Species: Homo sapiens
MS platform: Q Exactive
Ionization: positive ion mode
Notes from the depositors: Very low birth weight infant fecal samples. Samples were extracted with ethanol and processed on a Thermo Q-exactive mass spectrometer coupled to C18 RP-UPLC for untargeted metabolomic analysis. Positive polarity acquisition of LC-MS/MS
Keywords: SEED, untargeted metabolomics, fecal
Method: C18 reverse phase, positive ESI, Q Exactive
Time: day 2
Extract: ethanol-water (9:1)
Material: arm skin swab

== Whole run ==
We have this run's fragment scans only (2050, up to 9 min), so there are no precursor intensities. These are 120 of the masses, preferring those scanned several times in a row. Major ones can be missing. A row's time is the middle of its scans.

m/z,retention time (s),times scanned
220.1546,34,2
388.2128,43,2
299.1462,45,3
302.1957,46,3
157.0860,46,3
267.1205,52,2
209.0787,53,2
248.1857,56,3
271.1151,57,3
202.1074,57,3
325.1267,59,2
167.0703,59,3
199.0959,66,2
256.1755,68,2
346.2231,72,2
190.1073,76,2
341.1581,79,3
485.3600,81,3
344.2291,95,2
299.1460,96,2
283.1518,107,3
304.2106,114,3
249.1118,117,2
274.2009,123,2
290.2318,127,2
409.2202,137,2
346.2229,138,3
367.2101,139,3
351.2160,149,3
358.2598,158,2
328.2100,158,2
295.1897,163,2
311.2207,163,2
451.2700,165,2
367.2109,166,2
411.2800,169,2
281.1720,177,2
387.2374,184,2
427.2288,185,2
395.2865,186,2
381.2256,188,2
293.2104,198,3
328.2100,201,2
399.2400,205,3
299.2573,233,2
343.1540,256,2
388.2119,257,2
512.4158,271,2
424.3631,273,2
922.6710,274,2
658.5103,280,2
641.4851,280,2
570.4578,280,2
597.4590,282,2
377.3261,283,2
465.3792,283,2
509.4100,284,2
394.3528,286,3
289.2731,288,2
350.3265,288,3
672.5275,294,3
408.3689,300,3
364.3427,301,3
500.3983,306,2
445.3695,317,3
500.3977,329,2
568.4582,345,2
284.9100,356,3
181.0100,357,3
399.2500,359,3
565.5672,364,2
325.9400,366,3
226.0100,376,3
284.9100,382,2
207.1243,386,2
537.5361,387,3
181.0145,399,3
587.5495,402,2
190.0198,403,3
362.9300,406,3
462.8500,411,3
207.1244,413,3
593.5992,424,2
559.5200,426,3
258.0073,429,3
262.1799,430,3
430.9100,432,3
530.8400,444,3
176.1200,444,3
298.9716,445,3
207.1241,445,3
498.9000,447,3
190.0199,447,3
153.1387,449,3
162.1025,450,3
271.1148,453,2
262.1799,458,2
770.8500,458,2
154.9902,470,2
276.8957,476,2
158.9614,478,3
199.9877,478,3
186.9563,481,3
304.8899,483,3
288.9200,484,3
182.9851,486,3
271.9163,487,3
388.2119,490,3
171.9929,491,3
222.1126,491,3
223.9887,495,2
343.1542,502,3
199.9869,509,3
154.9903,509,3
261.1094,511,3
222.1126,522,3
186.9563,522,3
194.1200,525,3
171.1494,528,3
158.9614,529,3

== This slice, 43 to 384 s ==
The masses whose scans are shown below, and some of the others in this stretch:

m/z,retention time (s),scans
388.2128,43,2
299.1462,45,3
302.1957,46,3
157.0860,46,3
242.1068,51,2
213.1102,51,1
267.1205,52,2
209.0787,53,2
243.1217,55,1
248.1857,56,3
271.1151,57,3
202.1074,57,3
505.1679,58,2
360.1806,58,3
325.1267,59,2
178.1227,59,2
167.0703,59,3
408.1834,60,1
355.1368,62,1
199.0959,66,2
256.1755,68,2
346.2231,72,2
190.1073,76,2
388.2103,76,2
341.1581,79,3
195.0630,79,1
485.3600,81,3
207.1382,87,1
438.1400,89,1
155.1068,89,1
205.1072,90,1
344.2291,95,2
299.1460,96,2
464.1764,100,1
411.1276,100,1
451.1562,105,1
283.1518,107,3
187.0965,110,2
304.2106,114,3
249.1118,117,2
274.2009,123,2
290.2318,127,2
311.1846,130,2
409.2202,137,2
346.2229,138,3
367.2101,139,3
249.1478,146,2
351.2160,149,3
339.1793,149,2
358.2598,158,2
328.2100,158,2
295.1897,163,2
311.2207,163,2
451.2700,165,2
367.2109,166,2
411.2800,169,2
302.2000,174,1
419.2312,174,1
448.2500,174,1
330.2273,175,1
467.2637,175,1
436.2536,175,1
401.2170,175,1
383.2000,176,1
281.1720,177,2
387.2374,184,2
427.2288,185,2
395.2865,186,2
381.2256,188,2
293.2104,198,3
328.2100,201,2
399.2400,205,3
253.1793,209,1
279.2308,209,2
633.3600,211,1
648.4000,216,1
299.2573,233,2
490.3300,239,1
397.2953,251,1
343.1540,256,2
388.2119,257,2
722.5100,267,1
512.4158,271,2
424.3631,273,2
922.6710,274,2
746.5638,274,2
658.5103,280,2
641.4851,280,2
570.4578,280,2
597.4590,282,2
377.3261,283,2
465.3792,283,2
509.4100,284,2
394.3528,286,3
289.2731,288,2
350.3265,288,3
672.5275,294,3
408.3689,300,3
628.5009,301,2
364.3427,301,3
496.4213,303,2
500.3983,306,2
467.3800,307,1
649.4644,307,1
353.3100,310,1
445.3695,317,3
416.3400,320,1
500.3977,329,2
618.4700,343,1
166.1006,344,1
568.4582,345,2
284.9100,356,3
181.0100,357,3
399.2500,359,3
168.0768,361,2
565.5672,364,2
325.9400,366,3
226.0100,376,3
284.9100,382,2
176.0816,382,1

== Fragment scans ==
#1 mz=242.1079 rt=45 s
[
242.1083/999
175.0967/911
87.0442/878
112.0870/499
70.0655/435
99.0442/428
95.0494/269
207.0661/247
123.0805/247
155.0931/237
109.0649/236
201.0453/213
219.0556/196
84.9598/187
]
No confident formula. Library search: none.

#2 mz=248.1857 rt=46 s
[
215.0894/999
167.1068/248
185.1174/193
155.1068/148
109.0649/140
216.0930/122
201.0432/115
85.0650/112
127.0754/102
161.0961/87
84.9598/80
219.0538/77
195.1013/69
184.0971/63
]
Likely formula C12H22O4 ([M+NH4]+, ion C12H26NO4+).

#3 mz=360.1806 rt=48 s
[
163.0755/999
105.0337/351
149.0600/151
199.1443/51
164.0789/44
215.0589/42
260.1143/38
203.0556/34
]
[M+NH4]+ of C20H22O5; best candidate, uncertain: Di(propylene glycol) dibenzoate, CC(COCC(C)OC(=O)c1ccccc1)OC(=O)c1ccccc1.
Peak formulas, by exact mass:
- 105.0337 C7H5O+
- 149.0600 C9H9O2+
- 163.0755 C10H11O2+ (C10H15NO3 lost)
Possible structures for C20H22O5 [M+NH4]+ (probability):
- Di(propylene glycol) dibenzoate, CC(COCC(C)OC(=O)c1ccccc1)OC(=O)c1ccccc1: 61%
- 2-(2-benzoyloxypropoxy)propyl benzoate, CC(COC(=O)c1ccccc1)OCC(C)OC(=O)c1ccccc1: 14%
- 2-(1-benzoyloxypropan-2-yloxy)propyl benzoate, CC(COC(=O)c1ccccc1)OC(C)COC(=O)c1ccccc1: 6%
- 3-(3-benzoyloxypropoxy)propyl benzoate, O=C(OCCCOCCCOC(=O)c1ccccc1)c1ccccc1: 4%
- not listed: 15%

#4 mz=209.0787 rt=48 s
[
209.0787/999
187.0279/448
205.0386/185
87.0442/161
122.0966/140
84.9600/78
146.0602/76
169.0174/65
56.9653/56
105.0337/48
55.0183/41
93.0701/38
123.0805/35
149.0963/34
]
Ion formula C9H14NaO4+; adduct and structure open. Another ion of the same compound would help confirm this.

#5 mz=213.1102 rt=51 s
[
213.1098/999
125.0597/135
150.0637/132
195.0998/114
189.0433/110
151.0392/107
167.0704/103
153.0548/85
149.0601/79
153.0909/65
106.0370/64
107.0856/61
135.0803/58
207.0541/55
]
Best ion formula, uncertain: C9H18NaO4+. The call may need more than this one scan.

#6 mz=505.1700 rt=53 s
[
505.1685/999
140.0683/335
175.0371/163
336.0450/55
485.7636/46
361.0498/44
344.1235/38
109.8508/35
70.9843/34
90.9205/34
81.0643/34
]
Best ion formula, uncertain: C23H30NaO11+. A better scan would help confirm this.

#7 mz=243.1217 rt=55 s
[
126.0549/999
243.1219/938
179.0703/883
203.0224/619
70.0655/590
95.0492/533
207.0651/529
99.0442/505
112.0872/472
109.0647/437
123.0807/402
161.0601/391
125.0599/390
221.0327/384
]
Fragments with one fitting formula: 70.0655 C4H8N+. No confident formula. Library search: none.

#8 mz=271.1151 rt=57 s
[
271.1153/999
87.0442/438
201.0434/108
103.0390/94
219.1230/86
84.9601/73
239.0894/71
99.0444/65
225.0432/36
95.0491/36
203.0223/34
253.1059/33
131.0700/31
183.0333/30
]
Best ion formula, uncertain: C11H20NaO6+.
Peak formulas, by exact mass:
- 87.0442 C4H7O2+ (C7H13NaO4 lost)
- 95.0491 C6H7O+
- 99.0444 C5H7O2+ (C6H13NaO4 lost)
- 103.0390 C4H7O3+ (C7H13NaO3 lost)
- 131.0700 C6H11O3+ (C5H9NaO3 lost)
- 219.1230 C10H19O5+ (CHNaO lost)
- 239.0894 C10H16NaO5+ (CH4O lost)
- 253.1059 C11H18NaO5+ (H2O lost)
- 271.1153 C11H20NaO6+ (precursor)

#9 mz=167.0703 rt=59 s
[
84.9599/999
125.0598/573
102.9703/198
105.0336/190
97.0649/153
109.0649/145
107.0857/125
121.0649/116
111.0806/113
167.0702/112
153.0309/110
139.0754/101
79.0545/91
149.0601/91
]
Ion formula C9H11O3+; adduct and structure open.
Peak formulas, by exact mass:
- 79.0545 C6H7+ (C3H4O3 lost)
- 97.0649 C6H9O+ (C3H2O2 lost)
- 105.0336 C7H5O+ (C2H6O2 lost)
- 109.0649 C7H9O+ (C2H2O2 lost)
- 111.0806 C7H11O+ (C2O2 lost)
- 121.0649 C8H9O+ (CH2O2 lost)
- 125.0598 C7H9O2+ (C2H2O lost)
- 139.0754 C8H11O2+ (CO lost)
- 149.0601 C9H9O2+ (H2O lost)
- 167.0702 C9H11O3+ (precursor)

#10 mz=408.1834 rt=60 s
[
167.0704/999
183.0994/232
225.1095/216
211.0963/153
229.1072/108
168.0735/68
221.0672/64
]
Likely formula C17H26O10 ([M+NH4]+, ion C17H30NO10+).
Peak formulas, by exact mass:
- 167.0704 C9H11O3+
- 211.0963 C11H15O4+ (C6H15NO6 lost)
- 229.1072 C11H17O5+ (C6H13NO5 lost)
Possible structures for C17H26O10 [M+NH4]+ (probability):
- COc1cc(CC(O)CO)cc(OC)c1OC1OC(CO)C(O)C(O)C1O: 52%
- Todatriol glucoside, COc1cc(CC(O)COC2OC(CO)C(O)C(O)C2O)cc(O)c1OC: 10%
- COc1cc(CC(O)COC2OC(CO)C(O)C(O)C2O)cc(OC)c1O: 6%
- not listed: 32%

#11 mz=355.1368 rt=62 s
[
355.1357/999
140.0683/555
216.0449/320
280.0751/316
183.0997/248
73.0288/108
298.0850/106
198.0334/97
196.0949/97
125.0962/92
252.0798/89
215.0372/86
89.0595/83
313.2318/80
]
Fragments with one fitting formula: 89.0595 C4H9O2+, 73.0288 C3H5O2+. No confident formula. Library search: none.

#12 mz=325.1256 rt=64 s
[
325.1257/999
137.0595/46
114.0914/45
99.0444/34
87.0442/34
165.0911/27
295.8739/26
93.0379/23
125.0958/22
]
Best ion formula, uncertain: C14H22NaO7+. A better scan would help confirm this.
Peak formulas, by exact mass:
- 87.0442 C4H7O2+
- 99.0444 C5H7O2+
- 137.0595 C8H9O2+ (C6H13NaO5 lost)
- 165.0911 C10H13O2+ (C4H9NaO5 lost)
- 325.1257 C14H22NaO7+ (precursor)

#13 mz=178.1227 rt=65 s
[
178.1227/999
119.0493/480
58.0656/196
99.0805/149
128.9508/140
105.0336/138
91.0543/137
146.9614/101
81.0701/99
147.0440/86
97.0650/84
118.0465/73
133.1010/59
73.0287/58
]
Tentatively trimethyl(phenacyl)azanium, C[N+](C)(C)CC(=O)c1ccccc1 or a related isomer (C11H16NO, [M]+).
Peak formulas, by exact mass:
- 58.0656 C3H8N+ (C8H8O lost)
- 81.0701 C6H9+ (C5H7NO lost)
- 91.0543 C7H7+ (C4H9NO lost)
- 97.0650 C6H9O+ (C5H7N lost)
- 99.0805 C6H11O+ (C5H5N lost)
- 105.0336 C7H5O+ (C4H11N lost)
- 119.0493 C8H7O+ (C3H9N lost)
- 133.1010 C10H13+ (CH3NO lost)
- 178.1227 C11H16NO+ (precursor)
Possible structures for C11H16NO [M]+ (probability):
- trimethyl(phenacyl)azanium, C[N+](C)(C)CC(=O)c1ccccc1: 48%
- not listed: 52%

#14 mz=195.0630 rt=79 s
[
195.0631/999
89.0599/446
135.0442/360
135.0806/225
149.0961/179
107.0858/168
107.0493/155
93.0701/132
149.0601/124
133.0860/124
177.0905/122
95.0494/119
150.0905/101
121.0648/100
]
Ion formula C8H12NaO4+; adduct and structure open. Another ion of the same compound would help confirm this.
Peak formulas, by exact mass:
- 89.0599 C4H9O2+ (C4H3NaO2 lost)
- 93.0701 C7H9+ (CH3NaO4 lost)
- 95.0494 C6H7O+ (C2H5NaO3 lost)
- 107.0493 C7H7O+
- 121.0648 C8H9O+
- 135.0442 C8H7O2+
- 195.0631 C8H12NaO4+ (precursor)

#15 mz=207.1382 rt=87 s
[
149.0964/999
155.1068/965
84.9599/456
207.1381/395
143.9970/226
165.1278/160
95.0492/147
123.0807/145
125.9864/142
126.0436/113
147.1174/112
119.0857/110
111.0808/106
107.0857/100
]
Likely formula C13H18O2 ([M+H]+, ion C13H19O2+).
Peak formulas, by exact mass:
- 95.0492 C6H7O+ (C7H12O lost)
- 107.0857 C8H11+ (C5H8O2 lost)
- 111.0808 C7H11O+ (C6H8O lost)
- 119.0857 C9H11+ (C4H8O2 lost)
- 147.1174 C11H15+ (C2H4O2 lost)
- 149.0964 C10H13O+ (C3H6O lost)
- 155.1068 C9H15O2+ (C4H4 lost)
- 165.1278 C11H17O+ (C2H2O lost)
- 207.1381 C13H19O2+ (precursor)

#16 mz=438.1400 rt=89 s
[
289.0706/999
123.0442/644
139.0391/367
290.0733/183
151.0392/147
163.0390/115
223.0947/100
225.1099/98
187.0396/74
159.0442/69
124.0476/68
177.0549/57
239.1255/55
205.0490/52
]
Likely formula C20H20O10 ([M+NH4]+, ion C20H24NO10+).
Peak formulas, by exact mass:
- 123.0442 C7H7O2+
- 139.0391 C7H7O3+
- 151.0392 C8H7O3+
- 159.0442 C10H7O2+
- 163.0390 C9H7O3+
- 177.0549 C10H9O3+
- 187.0396 C11H7O3+
- 205.0490 C11H9O4+
- 289.0706 C15H13O6+ (C5H11NO4 lost)

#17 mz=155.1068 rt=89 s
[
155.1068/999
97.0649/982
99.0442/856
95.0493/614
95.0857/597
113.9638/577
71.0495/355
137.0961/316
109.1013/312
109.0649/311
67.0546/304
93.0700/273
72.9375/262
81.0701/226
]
Ion formula C9H15O2+; adduct and structure open.
Peak formulas, by exact mass:
- 67.0546 C5H7+ (C4H8O2 lost)
- 71.0495 C4H7O+ (C5H8O lost)
- 81.0701 C6H9+ (C3H6O2 lost)
- 93.0700 C7H9+ (C2H6O2 lost)
- 95.0493 C6H7O+ (C3H8O lost)
- 95.0857 C7H11+ (C2H4O2 lost)
- 97.0649 C6H9O+ (C3H6O lost)
- 99.0442 C5H7O2+ (C4H8 lost)
- 109.0649 C7H9O+ (C2H6O lost)
- 109.1013 C8H13+ (CH2O2 lost)
- 137.0961 C9H13O+ (H2O lost)
- 155.1068 C9H15O2+ (precursor)

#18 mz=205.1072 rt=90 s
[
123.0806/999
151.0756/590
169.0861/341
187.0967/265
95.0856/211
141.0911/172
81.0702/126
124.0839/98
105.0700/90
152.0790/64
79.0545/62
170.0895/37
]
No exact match. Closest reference: Hydroxysebacic acid, O=C(O)CCCCCCC(O)CC(=O)O ([M+H]+ 219.1227), shifted by -14.0157 (-CH2). Formula C9H16O5, [M+H]+. Likely change: one CH2 fewer (demethylated form or lower homolog). Treat the relationship as a lead only.
Peak formulas, by exact mass:
- 79.0545 C6H7+
- 81.0702 C6H9+ (C3H8O5 lost)
- 95.0856 C7H11+ (C2H6O5 lost)
- 105.0700 C8H9+
- 141.0911 C8H13O2+ (CH2O2 + H2O lost)
- 151.0756 C9H11O2+ (3 H2O lost)
- 169.0861 C9H13O3+ (2 H2O lost)
- 187.0967 C9H15O4+ (H2O lost)

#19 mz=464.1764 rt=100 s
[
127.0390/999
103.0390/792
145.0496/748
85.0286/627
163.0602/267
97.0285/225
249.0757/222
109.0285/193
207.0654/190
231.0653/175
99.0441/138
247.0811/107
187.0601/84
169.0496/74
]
Tentatively COc1cc(OC2OC(COC(=O)CC(C)(O)CC(=O)O)C(O)C(O)C2O)ccc1O or a related isomer (C19H26O12, [M+NH4]+).
Peak formulas, by exact mass:
- 85.0286 C4H5O2+
- 97.0285 C5H5O2+
- 99.0441 C5H7O2+
- 103.0390 C4H7O3+
- 109.0285 C6H5O2+
- 127.0390 C6H7O3+
- 145.0496 C6H9O4+
- 163.0602 C6H11O5+
- 169.0496 C8H9O4+
- 187.0601 C8H11O5+
- 207.0654 C11H11O4+
- 231.0653 C13H11O4+
- 247.0811 C10H15O7+
- 249.0757 C13H13O5+
Possible structures for C19H26O12 [M+NH4]+ (probability):
- COc1cc(OC2OC(COC(=O)CC(C)(O)CC(=O)O)C(O)C(O)C2O)ccc1O: 28%
- not listed: 72%

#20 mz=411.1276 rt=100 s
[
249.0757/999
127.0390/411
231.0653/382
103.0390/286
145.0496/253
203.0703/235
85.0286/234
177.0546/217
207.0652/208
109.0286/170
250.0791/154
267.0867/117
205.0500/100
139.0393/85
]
Elutes with scan 19, and the two masses fit one molecule, C19H26O12, as [M+NH4]+ there and [M+H-2H2O]+ here. So this ion is probably C19H23O10+.
Peak formulas, by exact mass:
- 85.0286 C4H5O2+
- 103.0390 C4H7O3+
- 109.0286 C6H5O2+
- 127.0390 C6H7O3+
- 139.0393 C7H7O3+
- 145.0496 C6H9O4+
- 177.0546 C10H9O3+
- 203.0703 C12H11O3+
- 205.0500 C11H9O4+
- 207.0652 C11H11O4+
- 231.0653 C13H11O4+ (C6H12O6 lost)
- 249.0757 C13H13O5+ (C6H10O5 lost)
- 267.0867 C13H15O6+ (C6H8O4 lost)

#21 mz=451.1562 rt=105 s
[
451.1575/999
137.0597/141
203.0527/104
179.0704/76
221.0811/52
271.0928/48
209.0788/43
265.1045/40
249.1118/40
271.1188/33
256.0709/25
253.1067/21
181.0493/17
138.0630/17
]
Likely formula C20H28O10 ([M+Na]+, ion C20H28NaO10+).
Peak formulas, by exact mass:
- 137.0597 C8H9O2+
- 179.0704 C10H11O3+
- 181.0493 C9H9O4+
- 203.0527 C6H12NaO6+
- 209.0788 C9H14NaO4+
- 221.0811 C12H13O4+
- 249.1118 C14H17O4+
- 253.1067 C13H17O5+ (C7H11NaO5 lost)
- 256.0709 C13H13NaO4+•
- 265.1045 C12H18NaO5+ (C8H10O5 lost)
- 271.0928 C14H16NaO4+ (C6H12O6 lost)
- 271.1188 C13H19O6+ (C7H9NaO4 lost)
- 451.1575 C20H28NaO10+ (precursor)

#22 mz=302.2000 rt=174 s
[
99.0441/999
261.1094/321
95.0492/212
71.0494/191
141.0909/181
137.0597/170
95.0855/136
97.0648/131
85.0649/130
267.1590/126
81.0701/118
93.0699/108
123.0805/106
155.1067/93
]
Fragments with one fitting formula: 95.0855 C7H11+, 93.0699 C7H9+, 81.0701 C6H9+, 71.0494 C4H7O+. No confident formula. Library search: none.

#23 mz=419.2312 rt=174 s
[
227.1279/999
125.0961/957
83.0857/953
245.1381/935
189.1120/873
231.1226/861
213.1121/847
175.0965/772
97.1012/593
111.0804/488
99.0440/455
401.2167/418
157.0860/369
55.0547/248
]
Fragments with one fitting formula: 97.1012 C7H13+, 83.0857 C6H11+, 55.0547 C4H7+. No confident formula. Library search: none.

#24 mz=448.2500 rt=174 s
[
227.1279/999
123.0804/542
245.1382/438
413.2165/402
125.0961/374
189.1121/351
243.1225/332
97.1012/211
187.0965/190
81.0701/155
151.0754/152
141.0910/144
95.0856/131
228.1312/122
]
Fragments with one fitting formula: 97.1012 C7H13+, 95.0856 C7H11+, 81.0701 C6H9+. No confident formula. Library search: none.

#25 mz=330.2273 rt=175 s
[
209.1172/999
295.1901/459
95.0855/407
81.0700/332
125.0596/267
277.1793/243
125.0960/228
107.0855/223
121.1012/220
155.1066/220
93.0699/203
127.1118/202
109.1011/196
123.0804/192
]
Likely formula C17H28O5 ([M+NH4]+, ion C17H32NO5+).
Peak formulas, by exact mass:
- 81.0700 C6H9+
- 93.0699 C7H9+
- 95.0855 C7H11+
- 107.0855 C8H11+
- 109.1011 C8H13+
- 125.0596 C7H9O2+
- 127.1118 C8H15O+
- 155.1066 C9H15O2+ (C8H17NO3 lost)
- 277.1793 C17H25O3+ (2 H2O + NH3 lost)
- 295.1901 C17H27O4+ (H2O + NH3 lost)

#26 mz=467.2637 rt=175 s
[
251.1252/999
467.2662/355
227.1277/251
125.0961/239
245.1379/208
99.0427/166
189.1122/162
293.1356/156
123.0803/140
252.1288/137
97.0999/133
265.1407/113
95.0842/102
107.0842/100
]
No confident formula. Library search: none.

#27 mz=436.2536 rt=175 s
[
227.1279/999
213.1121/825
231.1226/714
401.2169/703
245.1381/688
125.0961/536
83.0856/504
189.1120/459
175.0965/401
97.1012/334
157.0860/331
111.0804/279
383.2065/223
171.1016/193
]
Best ion formula, uncertain: C20H38NO9+.
Peak formulas, by exact mass:
- 83.0856 C6H11+
- 97.1012 C7H13+
- 111.0804 C7H11O+
- 157.0860 C8H13O3+
- 171.1016 C9H15O3+
- 175.0965 C8H15O4+
- 189.1120 C9H17O4+
- 213.1121 C11H17O4+
- 227.1279 C12H19O4+
- 231.1226 C11H19O5+
- 245.1381 C12H21O5+ (C8H17NO4 lost)
- 383.2065 C20H31O7+ (2 H2O + NH3 lost)
- 401.2169 C20H33O8+ (H2O + NH3 lost)

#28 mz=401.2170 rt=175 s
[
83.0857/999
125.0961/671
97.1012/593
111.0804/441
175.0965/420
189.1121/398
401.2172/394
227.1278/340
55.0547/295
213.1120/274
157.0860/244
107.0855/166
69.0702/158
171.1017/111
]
Best ion formula, uncertain: C20H33O8+.
Peak formulas, by exact mass:
- 55.0547 C4H7+
- 69.0702 C5H9+
- 83.0857 C6H11+
- 97.1012 C7H13+
- 107.0855 C8H11+
- 111.0804 C7H11O+
- 157.0860 C8H13O3+
- 171.1017 C9H15O3+
- 175.0965 C8H15O4+
- 189.1121 C9H17O4+
- 213.1120 C11H17O4+ (C9H16O4 lost)
- 227.1278 C12H19O4+ (C8H14O4 lost)
- 401.2172 C20H33O8+ (precursor)

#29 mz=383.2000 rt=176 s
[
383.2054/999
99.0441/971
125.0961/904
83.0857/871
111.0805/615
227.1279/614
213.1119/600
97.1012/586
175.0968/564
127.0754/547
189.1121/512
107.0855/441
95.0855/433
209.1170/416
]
Fragments with one fitting formula: 107.0855 C8H11+, 97.1012 C7H13+, 95.0855 C7H11+, 83.0857 C6H11+. Formula candidates: C19H31N2O4S+ 0.32. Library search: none.

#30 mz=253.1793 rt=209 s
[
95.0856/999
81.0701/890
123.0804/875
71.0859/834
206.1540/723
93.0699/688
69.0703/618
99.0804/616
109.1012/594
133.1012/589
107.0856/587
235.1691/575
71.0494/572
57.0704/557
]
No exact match. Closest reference: FA 18:3;O ([M+H]+ 295.2268), shifted by -42.0470 (-C3H6). So [M+H]+ of C15H24O3. Treat the relationship as a lead only.
Peak formulas, by exact mass:
- 57.0704 C4H9+ (C11H16O3 lost)
- 69.0703 C5H9+ (C10H16O3 lost)
- 71.0494 C4H7O+ (C11H18O2 lost)
- 71.0859 C5H11+ (C10H14O3 lost)
- 81.0701 C6H9+ (C9H16O3 lost)
- 93.0699 C7H9+ (C8H16O3 lost)
- 95.0856 C7H11+ (C8H14O3 lost)
- 99.0804 C6H11O+ (C9H14O2 lost)
- 107.0856 C8H11+ (C7H14O3 lost)
- 109.1012 C8H13+ (C7H12O3 lost)
- 133.1012 C10H13+ (C5H12O3 lost)
- 235.1691 C15H23O2+ (H2O lost)

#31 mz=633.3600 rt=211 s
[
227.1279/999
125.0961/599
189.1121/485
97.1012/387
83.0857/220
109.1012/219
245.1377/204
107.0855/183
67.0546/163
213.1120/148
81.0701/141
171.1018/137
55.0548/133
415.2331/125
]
Ion formula C30H53N2O12+; adduct and structure open. Another ion of the same compound would help confirm this.
Peak formulas, by exact mass:
- 55.0548 C4H7+
- 67.0546 C5H7+
- 81.0701 C6H9+
- 83.0857 C6H11+
- 97.1012 C7H13+
- 107.0855 C8H11+
- 109.1012 C8H13+
- 171.1018 C9H15O3+
- 189.1121 C9H17O4+
- 213.1120 C11H17O4+
- 227.1279 C12H19O4+
- 245.1377 C12H21O5+
- 415.2331 C21H35O8+

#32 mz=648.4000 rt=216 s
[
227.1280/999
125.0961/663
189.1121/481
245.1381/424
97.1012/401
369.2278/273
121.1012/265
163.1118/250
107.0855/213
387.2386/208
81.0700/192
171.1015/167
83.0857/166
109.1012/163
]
Likely formula C32H54O12 ([M+NH4]+, ion C32H58NO12+).
Peak formulas, by exact mass:
- 81.0700 C6H9+
- 83.0857 C6H11+
- 97.1012 C7H13+
- 107.0855 C8H11+
- 109.1012 C8H13+
- 163.1118 C11H15O+
- 171.1015 C9H15O3+
- 189.1121 C9H17O4+
- 227.1280 C12H19O4+
- 245.1381 C12H21O5+
- 369.2278 C20H33O6+
- 387.2386 C20H35O7+

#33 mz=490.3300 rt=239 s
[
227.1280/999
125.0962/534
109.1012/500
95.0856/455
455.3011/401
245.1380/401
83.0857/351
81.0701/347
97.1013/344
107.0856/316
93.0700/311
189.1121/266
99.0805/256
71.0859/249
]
Formula candidates: C25H49NO6P+ 0.52. The first would be C25H48NO6P as [M+H]+. Assuming C25H49NO6P+: fragments: 109.1012 C8H13+, 107.0856 C8H11+, 99.0805 C6H11O+, 97.1013 C7H13+, 95.0856 C7H11+, 93.0700 C7H9+, 83.0857 C6H11+, 81.0701 C6H9+, 71.0859 C5H11+. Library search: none.

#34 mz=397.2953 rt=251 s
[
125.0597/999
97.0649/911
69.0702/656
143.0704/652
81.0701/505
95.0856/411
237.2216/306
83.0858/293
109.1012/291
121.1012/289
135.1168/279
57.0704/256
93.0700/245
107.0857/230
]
Best ion formula, uncertain: C23H41O5+.
Peak formulas, by exact mass:
- 57.0704 C4H9+
- 69.0702 C5H9+
- 81.0701 C6H9+
- 83.0858 C6H11+
- 93.0700 C7H9+
- 95.0856 C7H11+
- 97.0649 C6H9O+
- 107.0857 C8H11+
- 109.1012 C8H13+
- 125.0597 C7H9O2+
- 135.1168 C10H15+
- 143.0704 C7H11O3+
- 237.2216 C16H29O+ (C7H12O4 lost)

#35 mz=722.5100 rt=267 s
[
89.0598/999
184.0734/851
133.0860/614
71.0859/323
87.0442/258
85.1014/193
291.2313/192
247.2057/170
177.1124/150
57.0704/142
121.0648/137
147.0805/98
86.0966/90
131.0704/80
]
Precursor ion composition C41H73NO7P+; no structure assigned.
Peak formulas, by exact mass:
- 57.0704 C4H9+
- 71.0859 C5H11+
- 85.1014 C6H13+
- 86.0966 C5H12N+
- 87.0442 C4H7O2+
- 121.0648 C8H9O+
- 131.0704 C6H11O3+
- 147.0805 C10H11O+
- 184.0734 C5H15NO4P+
- 247.2057 C17H27O+
- 291.2313 C19H31O2+

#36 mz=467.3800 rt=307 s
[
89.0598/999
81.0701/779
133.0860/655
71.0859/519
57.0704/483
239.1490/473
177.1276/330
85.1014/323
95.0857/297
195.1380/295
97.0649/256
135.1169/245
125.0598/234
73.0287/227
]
Fragments with one fitting formula: 135.1169 C10H15+, 95.0857 C7H11+, 89.0598 C4H9O2+, 85.1014 C6H13+, 81.0701 C6H9+, 73.0287 C3H5O2+, 71.0859 C5H11+, 57.0704 C4H9+. No confident formula. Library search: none.

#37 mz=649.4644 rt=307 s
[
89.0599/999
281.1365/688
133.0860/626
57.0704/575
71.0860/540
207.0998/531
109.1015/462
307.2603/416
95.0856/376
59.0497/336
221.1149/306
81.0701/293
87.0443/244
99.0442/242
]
Fragments with one fitting formula: 109.1015 C8H13+, 95.0856 C7H11+, 89.0599 C4H9O2+, 87.0443 C4H7O2+, 81.0701 C6H9+, 71.0860 C5H11+, 59.0497 C3H7O+, 57.0704 C4H9+. Formula candidates: C36H66NaO8+ 0.25. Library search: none.

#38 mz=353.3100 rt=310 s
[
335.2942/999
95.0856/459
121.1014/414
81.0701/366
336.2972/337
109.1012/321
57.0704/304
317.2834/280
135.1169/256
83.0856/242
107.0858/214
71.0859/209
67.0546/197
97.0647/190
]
Fragments with one fitting formula: 135.1169 C10H15+, 109.1012 C8H13+, 107.0858 C8H11+, 95.0856 C7H11+, 83.0856 C6H11+, 81.0701 C6H9+, 71.0859 C5H11+, 67.0546 C5H7+, 57.0704 C4H9+. No confident formula. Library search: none.

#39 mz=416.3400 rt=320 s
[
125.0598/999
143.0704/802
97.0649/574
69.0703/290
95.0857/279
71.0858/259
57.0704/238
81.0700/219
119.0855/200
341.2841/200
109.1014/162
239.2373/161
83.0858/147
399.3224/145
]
Likely formula C23H42O5 ([M+NH4]+, ion C23H46NO5+).
Peak formulas, by exact mass:
- 57.0704 C4H9+
- 69.0703 C5H9+
- 71.0858 C5H11+
- 81.0700 C6H9+
- 83.0858 C6H11+
- 95.0857 C7H11+
- 97.0649 C6H9O+
- 109.1014 C8H13+
- 119.0855 C9H11+
- 125.0598 C7H9O2+
- 143.0704 C7H11O3+
- 239.2373 C16H31O+ (C7H15NO4 lost)

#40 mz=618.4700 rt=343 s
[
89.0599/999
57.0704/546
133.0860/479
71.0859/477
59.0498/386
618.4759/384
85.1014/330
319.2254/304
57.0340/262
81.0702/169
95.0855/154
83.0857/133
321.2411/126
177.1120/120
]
Fragments with one fitting formula: 95.0855 C7H11+, 89.0599 C4H9O2+, 85.1014 C6H13+, 83.0857 C6H11+, 81.0702 C6H9+, 71.0859 C5H11+, 59.0498 C3H7O+, 57.0704 C4H9+, 57.0340 C3H5O+. No confident formula. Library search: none.

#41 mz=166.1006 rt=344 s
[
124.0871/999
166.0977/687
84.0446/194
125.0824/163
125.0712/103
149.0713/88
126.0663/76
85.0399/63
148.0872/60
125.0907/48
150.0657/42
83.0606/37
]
No confident formula. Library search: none.

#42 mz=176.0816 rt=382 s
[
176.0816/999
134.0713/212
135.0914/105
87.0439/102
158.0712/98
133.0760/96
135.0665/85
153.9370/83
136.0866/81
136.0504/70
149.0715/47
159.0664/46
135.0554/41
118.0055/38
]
Ion formula C9H10N3O+; adduct and structure open.
Peak formulas, by exact mass:
- 133.0760 C8H9N2+ (HNCO lost)
- 134.0713 C7H8N3+ (C2H2O lost)
- 135.0554 C7H7N2O+ (C2H3N lost)
- 136.0504 C6H6N3O+ (C3H4 lost)
- 149.0715 C8H9N2O+ (HCN lost)
- 158.0712 C9H8N3+ (H2O lost)
- 176.0816 C9H10N3O+ (precursor)

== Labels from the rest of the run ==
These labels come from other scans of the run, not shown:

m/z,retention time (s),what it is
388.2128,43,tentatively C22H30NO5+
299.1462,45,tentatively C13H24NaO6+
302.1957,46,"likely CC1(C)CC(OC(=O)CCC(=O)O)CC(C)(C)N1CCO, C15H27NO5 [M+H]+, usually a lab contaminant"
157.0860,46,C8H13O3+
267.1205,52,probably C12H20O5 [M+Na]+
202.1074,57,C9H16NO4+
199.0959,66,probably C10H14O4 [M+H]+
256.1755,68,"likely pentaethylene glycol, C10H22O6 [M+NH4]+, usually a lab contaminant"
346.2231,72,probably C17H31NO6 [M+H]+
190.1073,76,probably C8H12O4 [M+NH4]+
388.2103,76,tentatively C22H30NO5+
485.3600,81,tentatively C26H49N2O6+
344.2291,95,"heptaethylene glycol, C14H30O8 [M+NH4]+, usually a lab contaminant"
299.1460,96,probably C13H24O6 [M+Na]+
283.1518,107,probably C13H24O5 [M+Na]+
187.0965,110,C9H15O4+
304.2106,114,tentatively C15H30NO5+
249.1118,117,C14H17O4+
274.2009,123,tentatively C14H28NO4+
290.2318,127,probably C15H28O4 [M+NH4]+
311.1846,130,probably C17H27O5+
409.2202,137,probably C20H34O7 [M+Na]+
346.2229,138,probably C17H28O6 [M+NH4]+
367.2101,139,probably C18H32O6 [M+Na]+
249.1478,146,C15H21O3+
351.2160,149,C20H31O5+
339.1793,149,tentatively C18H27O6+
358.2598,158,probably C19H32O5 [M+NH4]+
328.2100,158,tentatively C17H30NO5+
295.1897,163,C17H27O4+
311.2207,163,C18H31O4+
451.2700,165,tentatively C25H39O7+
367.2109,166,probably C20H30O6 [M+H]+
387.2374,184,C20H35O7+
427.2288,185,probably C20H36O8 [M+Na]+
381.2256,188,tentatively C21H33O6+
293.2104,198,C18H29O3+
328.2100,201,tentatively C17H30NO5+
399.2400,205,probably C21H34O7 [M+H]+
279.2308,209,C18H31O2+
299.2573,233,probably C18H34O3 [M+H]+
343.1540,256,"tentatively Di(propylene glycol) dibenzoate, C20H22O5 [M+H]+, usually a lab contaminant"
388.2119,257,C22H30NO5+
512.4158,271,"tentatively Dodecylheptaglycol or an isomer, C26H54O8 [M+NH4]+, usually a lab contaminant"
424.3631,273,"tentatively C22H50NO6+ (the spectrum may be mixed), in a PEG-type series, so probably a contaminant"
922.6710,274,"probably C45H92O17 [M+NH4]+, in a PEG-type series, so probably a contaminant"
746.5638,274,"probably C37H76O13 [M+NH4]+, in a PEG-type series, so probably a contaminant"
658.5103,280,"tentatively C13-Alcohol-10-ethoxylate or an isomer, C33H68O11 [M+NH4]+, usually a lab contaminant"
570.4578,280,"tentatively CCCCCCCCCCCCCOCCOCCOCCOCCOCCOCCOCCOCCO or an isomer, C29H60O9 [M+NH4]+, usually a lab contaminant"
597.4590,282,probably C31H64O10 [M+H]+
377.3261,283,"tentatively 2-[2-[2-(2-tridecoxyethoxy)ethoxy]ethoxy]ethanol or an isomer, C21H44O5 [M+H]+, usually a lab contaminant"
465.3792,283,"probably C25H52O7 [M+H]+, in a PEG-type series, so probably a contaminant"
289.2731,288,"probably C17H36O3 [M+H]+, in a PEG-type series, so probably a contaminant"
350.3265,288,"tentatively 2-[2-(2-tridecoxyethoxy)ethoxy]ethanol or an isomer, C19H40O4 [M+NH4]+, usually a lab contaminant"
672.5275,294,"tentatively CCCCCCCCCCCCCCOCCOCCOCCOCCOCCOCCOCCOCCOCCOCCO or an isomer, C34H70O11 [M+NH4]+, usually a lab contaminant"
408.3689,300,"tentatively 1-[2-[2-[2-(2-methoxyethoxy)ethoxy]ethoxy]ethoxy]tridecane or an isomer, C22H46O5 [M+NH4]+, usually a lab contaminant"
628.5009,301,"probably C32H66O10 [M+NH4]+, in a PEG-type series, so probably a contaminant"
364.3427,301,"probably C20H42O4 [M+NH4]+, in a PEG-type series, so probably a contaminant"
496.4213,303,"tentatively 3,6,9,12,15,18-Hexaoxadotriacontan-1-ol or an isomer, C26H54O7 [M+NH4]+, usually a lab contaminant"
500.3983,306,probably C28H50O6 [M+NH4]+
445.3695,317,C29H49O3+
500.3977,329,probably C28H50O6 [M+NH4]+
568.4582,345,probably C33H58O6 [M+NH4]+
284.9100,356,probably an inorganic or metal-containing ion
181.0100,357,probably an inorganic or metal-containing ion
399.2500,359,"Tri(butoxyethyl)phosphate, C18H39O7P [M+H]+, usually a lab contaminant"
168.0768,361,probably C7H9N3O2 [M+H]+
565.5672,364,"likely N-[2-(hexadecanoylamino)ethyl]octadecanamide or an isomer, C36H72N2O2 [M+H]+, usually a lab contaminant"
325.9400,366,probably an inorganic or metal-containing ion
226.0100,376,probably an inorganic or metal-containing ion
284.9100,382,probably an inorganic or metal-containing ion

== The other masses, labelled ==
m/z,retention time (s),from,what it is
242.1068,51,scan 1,no label
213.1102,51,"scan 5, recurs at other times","tentatively C9H18NaO4+ (perhaps background, or a peak's tail)"
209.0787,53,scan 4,probably C9H14NaO4+
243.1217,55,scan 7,no label
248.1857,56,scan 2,probably C12H22O4 [M+NH4]+
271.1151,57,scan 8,tentatively C11H20NaO6+
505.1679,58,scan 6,tentatively C23H30NaO11+
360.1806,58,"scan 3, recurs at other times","tentatively Di(propylene glycol) dibenzoate, C20H22O5 [M+NH4]+, usually a lab contaminant (perhaps background, or a peak's tail)"
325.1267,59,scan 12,tentatively C14H22NaO7+
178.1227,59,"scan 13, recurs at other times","tentatively trimethyl(phenacyl)azanium or an isomer, C11H16NO [M]+ (perhaps background, or a peak's tail)"
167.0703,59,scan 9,C9H11O3+
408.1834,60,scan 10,probably C17H26O10 [M+NH4]+
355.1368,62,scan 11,no label
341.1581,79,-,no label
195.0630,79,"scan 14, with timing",probably [M+Na]+ of the molecule that gives 190.1073 (C8H12O4)
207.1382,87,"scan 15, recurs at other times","probably C13H18O2 [M+H]+ (perhaps background, or a peak's tail)"
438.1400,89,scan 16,probably C20H20O10 [M+NH4]+
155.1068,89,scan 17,C9H15O2+
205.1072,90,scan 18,probably C9H16O5 [M+H]+
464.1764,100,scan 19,"tentatively COc1cc(OC2OC(COC(=O)CC(C)(O)CC(=O)O)C(O)C(O)C2O)ccc1O or an isomer, C19H26O12 [M+NH4]+"
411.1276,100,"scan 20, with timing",probably [M+H-2H2O]+ of the molecule that gives 464.1764 (C19H26O12)
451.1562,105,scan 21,probably C20H28O10 [M+Na]+
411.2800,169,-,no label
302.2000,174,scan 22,no label
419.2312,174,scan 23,no label
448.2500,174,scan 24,no label
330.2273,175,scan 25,probably C17H28O5 [M+NH4]+
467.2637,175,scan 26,no label
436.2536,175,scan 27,tentatively C20H38NO9+
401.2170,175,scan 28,tentatively C20H33O8+
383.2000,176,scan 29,no label
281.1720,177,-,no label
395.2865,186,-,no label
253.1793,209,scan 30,probably C15H24O3 [M+H]+
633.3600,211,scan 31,probably C30H53N2O12+
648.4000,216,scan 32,probably C32H54O12 [M+NH4]+
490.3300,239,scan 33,no label
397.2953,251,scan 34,tentatively C23H41O5+
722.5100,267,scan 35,"C41H73NO7P+, in a PEG-type series, so probably a contaminant"
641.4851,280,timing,"probably [M+H]+ of the molecule that gives 658.5103 (tentatively C13-Alcohol-10-ethoxylate or an isomer), usually a lab contaminant"
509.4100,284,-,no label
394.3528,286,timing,"probably [M+NH4]+ of the molecule that gives 377.3261 (C21H44O5), usually a lab contaminant"
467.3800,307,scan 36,no label
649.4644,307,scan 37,no label
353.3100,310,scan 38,no label
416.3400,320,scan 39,probably C23H42O5 [M+NH4]+
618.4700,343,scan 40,no label
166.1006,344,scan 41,no label
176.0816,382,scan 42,C9H10N3O+

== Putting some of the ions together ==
- At 76 s, 2 masses probably come from one molecule, C8H12O4: 190.1073 [M+NH4]+ and 195.0630 [M+Na]+.
- At 100 s, 2 masses probably come from one molecule, tentatively COc1cc(OC2OC(COC(=O)CC(C)(O)CC(=O)O)C(O)C(O)C2O)ccc1O or an isomer (C19H26O12): 464.1764 [M+NH4]+ and 411.1276 [M+H-2H2O]+.
- At 280 s, 2 masses probably come from one molecule, tentatively C13-Alcohol-10-ethoxylate or an isomer (C33H68O11), usually a lab contaminant: 658.5103 [M+NH4]+ and 641.4851 [M+H]+.
- At 283 s, 2 masses probably come from one molecule, tentatively 2-[2-[2-(2-tridecoxyethoxy)ethoxy]ethoxy]ethanol or an isomer (C21H44O5), usually a lab contaminant: 377.3261 [M+H]+ and 394.3528 [M+NH4]+.